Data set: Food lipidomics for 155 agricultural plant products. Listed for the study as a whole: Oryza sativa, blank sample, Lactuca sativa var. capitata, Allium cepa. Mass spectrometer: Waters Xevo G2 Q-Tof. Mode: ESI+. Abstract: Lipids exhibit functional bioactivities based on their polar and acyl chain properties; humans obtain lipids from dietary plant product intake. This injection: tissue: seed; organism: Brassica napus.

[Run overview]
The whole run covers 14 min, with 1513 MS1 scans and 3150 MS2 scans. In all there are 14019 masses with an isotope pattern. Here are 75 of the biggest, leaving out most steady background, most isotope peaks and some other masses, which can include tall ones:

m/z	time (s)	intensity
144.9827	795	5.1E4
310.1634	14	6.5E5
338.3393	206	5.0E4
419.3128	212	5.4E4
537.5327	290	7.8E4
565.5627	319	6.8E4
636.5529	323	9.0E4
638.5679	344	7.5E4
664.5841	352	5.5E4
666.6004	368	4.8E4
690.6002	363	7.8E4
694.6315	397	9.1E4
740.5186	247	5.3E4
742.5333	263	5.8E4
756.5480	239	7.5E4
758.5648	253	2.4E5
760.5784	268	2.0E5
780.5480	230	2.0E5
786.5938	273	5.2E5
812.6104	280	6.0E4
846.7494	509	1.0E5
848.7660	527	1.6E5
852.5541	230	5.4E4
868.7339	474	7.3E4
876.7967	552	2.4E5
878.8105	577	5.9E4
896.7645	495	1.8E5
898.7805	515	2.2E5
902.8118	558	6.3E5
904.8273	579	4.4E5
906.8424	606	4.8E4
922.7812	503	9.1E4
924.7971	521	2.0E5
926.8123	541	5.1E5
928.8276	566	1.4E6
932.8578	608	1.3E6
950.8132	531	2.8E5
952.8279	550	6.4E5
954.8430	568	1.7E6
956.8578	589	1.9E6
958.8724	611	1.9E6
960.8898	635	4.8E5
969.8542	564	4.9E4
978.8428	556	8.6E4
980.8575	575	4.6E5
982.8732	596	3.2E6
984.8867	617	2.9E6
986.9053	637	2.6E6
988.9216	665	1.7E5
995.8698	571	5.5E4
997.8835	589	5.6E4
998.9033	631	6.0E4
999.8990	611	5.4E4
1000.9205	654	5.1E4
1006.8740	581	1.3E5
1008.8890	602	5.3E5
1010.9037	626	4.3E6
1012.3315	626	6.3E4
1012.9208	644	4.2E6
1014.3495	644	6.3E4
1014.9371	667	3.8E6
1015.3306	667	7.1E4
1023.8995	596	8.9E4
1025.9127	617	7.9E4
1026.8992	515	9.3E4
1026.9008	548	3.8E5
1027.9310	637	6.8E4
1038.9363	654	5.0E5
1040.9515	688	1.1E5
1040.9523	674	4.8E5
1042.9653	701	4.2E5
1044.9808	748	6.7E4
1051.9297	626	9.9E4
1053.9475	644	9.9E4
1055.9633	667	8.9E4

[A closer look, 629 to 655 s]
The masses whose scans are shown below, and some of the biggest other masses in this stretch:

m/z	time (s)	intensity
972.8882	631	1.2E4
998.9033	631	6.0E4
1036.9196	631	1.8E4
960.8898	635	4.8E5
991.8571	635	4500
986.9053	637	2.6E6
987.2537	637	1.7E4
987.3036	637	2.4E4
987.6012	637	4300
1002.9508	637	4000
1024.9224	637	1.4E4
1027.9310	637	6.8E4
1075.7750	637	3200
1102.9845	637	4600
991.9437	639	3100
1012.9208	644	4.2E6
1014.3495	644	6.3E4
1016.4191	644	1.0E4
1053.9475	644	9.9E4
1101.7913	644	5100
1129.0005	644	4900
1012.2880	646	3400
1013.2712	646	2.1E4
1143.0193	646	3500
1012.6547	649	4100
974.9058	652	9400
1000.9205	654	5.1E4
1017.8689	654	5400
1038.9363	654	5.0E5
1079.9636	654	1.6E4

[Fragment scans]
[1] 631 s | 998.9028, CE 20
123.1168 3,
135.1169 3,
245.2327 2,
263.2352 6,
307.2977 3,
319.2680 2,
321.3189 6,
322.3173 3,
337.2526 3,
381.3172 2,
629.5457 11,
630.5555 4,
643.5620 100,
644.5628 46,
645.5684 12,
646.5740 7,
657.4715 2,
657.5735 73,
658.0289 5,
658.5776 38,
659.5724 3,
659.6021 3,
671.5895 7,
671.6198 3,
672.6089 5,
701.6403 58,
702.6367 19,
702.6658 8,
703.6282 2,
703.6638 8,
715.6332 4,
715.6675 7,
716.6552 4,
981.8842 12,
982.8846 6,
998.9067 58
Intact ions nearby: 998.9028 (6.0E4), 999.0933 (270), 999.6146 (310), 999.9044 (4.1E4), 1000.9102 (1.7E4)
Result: Mass differences fit NH3 to 981.8842. The ion is C64H120NO6+. This scan alone may not settle the call.

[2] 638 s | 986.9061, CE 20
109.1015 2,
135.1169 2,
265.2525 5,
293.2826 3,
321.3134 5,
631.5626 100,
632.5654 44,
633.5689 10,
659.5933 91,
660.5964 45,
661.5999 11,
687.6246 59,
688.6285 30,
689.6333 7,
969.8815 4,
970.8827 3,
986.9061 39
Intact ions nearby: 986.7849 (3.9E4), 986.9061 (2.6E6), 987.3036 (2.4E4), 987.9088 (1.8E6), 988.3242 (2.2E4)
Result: Fragments: 969.8815 C63H117O6+, 265.2525 C18H33O+. [M+NH4]+ of TG 60:3, C63H116O6 (rule-based lipid annotation).

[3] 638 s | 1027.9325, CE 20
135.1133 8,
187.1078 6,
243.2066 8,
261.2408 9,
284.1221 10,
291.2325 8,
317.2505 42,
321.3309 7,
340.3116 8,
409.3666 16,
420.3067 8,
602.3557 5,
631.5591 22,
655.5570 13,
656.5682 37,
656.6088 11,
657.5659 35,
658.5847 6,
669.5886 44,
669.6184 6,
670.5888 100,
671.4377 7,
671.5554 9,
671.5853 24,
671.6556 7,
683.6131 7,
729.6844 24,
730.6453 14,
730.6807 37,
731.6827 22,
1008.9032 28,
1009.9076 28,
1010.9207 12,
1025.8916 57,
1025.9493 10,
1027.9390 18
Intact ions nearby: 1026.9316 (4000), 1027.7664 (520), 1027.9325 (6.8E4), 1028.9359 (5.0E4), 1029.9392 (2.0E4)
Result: The ion is C65H123N2O6+. Another ion of the same compound would help confirm this. Estimated probability 0.96.

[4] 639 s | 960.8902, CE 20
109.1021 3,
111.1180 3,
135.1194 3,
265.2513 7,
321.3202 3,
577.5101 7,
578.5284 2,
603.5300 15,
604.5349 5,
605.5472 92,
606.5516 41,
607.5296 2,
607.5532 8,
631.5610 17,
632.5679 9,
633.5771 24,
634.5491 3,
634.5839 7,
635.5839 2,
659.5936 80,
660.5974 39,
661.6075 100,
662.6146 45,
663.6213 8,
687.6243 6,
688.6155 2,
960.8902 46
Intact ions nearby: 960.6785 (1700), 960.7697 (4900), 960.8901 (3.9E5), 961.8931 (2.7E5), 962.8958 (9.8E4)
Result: [M+NH4]+ of TG 58:2, C61H114O6 (rule-based lipid annotation).

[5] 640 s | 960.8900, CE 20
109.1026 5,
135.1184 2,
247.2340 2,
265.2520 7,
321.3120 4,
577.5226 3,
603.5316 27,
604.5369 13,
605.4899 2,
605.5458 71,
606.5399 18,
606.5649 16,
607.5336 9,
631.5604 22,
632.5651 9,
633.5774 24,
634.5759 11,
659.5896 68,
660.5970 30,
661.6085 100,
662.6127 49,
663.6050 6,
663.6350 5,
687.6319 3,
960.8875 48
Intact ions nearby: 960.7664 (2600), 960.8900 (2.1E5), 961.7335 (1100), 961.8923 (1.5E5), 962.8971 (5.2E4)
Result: Lipid: TG 58:2 (C61H114O6, [M+NH4]+). Only the total of carbons and double bonds is known.

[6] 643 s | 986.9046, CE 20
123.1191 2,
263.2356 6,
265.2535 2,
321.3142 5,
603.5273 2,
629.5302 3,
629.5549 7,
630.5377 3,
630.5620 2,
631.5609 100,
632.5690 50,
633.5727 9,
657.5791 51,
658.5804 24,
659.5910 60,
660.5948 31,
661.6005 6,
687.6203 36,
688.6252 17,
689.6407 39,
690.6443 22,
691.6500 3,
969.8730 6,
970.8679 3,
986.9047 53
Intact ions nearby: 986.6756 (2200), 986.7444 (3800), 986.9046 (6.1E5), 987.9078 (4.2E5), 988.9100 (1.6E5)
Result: Formula only (level 4): ion C63H120NO6+; adduct uncertain.

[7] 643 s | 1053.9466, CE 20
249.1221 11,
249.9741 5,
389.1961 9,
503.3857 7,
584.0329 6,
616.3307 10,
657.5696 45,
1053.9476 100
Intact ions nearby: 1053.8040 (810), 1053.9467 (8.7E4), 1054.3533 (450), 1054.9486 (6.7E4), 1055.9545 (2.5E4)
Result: The ion is C67H125N2O6+. Another ion of the same compound would help confirm this. Estimated probability 0.93.

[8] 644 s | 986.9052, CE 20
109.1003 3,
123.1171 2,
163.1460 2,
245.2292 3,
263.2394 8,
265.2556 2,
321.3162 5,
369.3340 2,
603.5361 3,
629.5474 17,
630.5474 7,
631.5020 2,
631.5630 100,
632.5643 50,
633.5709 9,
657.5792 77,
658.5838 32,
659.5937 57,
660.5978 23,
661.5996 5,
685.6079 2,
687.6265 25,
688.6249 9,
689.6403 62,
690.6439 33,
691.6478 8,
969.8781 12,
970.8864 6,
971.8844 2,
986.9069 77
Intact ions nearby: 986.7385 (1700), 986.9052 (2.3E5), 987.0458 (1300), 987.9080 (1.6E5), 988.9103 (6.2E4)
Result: Assigned ions: 688.6249 C44H82NO4+, 687.6265 C45H83O4+, 657.5792 C43H77O4+, 632.5643 C40H74NO4+, 631.5630 C41H75O4+, 629.5474 C41H73O4+. The ion is C63H120NO6+. Estimated probability 1.00. Class: Glycerolipids.

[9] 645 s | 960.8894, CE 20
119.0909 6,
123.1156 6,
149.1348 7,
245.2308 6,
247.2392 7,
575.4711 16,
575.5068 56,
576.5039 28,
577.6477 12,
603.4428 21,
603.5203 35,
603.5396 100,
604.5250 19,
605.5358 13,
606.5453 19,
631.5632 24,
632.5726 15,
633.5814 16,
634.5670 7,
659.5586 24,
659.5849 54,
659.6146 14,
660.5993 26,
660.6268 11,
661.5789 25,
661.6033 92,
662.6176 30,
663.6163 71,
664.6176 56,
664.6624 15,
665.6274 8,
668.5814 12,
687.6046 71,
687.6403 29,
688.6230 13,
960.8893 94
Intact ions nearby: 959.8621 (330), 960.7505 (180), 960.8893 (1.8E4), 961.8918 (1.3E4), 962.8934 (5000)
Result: Formula only (level 4): ion C61H118NO6+; adduct uncertain.

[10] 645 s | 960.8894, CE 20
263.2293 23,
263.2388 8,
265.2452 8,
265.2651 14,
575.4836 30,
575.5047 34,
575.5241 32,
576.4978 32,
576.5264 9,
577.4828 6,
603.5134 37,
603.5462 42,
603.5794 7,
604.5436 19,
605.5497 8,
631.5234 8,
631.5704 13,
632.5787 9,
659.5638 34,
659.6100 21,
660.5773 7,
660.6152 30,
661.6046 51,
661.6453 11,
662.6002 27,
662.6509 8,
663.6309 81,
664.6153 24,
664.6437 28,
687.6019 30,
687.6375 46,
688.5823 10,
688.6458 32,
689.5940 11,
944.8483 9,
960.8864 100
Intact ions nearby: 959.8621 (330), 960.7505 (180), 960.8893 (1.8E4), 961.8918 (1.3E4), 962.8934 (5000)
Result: The ion is best explained as C61H118NO6+.

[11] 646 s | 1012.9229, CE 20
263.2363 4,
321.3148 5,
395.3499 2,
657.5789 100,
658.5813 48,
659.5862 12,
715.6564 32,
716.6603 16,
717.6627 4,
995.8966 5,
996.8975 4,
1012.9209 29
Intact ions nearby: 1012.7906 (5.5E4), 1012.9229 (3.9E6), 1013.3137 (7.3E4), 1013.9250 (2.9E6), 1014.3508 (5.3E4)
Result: triacylglycerol; TG 62:4; C65H118O6; [M+NH4]+. Only the total of carbons and double bonds is known.

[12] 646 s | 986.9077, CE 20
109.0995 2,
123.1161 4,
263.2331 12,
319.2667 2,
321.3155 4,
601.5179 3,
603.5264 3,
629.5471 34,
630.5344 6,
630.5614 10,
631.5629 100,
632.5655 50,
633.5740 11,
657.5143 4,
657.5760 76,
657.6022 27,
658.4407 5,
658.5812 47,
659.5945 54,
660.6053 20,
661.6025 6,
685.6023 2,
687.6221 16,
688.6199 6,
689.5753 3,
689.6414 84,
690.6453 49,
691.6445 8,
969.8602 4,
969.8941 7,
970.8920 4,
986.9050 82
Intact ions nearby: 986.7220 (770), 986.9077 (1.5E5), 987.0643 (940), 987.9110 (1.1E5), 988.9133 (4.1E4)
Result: Lipid: TG 60:3 (C63H116O6, [M+NH4]+). Only the total of carbons and double bonds is known.

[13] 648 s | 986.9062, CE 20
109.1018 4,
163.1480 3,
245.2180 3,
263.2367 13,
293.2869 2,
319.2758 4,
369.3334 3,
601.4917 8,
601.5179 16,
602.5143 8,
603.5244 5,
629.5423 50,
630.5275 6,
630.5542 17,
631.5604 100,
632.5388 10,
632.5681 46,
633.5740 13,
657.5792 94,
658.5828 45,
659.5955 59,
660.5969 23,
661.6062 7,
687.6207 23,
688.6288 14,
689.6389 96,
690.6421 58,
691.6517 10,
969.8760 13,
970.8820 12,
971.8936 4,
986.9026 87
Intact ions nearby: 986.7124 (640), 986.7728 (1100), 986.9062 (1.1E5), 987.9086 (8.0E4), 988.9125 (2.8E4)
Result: Level 4: C63H120NO6+.

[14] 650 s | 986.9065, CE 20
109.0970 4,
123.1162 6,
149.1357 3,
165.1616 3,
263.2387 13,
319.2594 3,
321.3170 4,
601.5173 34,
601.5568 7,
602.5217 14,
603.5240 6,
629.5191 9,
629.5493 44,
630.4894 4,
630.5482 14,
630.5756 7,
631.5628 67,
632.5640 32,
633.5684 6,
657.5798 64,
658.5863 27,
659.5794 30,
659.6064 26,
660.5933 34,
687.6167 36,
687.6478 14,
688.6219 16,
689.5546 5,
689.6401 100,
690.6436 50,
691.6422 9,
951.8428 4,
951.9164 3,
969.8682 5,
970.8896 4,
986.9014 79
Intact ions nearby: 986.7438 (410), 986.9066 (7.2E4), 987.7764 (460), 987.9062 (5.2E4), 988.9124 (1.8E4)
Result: Level 4: C63H120NO6+.

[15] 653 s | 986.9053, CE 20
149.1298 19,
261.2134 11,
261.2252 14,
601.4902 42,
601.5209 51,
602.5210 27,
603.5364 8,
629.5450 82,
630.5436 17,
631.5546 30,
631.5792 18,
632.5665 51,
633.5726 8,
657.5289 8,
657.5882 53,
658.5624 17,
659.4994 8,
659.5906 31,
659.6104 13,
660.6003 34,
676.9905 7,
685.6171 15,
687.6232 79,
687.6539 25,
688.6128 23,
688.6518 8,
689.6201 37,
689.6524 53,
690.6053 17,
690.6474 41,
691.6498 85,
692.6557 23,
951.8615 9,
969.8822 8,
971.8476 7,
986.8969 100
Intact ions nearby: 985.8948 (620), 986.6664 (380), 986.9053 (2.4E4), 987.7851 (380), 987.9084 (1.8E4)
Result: Assigned product ions: 690.6053 C43H80NO5+, 601.5209 C39H69O4+. Precursor ion composition C63H120NO6+; no structure assigned.

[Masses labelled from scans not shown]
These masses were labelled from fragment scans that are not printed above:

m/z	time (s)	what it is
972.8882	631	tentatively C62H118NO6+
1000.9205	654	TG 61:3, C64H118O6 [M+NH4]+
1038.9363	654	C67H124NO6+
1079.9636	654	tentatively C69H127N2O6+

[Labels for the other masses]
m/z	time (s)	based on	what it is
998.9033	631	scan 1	probably C64H120NO6+
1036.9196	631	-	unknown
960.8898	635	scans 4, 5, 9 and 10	TG 58:2, C61H114O6 [M+NH4]+
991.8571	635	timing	probably [M+Na]+ of the molecule that gives 986.9053 (TG 60:3)
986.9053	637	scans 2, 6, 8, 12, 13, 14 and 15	TG 60:3, C63H116O6 [M+NH4]+
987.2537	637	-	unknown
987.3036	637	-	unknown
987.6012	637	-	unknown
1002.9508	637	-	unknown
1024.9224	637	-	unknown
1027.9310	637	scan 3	probably C65H123N2O6+
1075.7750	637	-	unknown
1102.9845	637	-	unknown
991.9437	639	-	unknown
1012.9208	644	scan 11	TG 62:4, C65H118O6 [M+NH4]+
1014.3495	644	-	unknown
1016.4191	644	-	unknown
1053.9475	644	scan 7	probably C67H125N2O6+
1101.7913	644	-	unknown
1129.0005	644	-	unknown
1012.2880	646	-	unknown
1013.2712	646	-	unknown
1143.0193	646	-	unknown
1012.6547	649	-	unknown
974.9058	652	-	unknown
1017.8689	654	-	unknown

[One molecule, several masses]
- At 637 s, 2 masses probably come from one molecule, TG 60:3 (C63H116O6): 986.9053 [M+NH4]+ and 991.8571 [M+Na]+.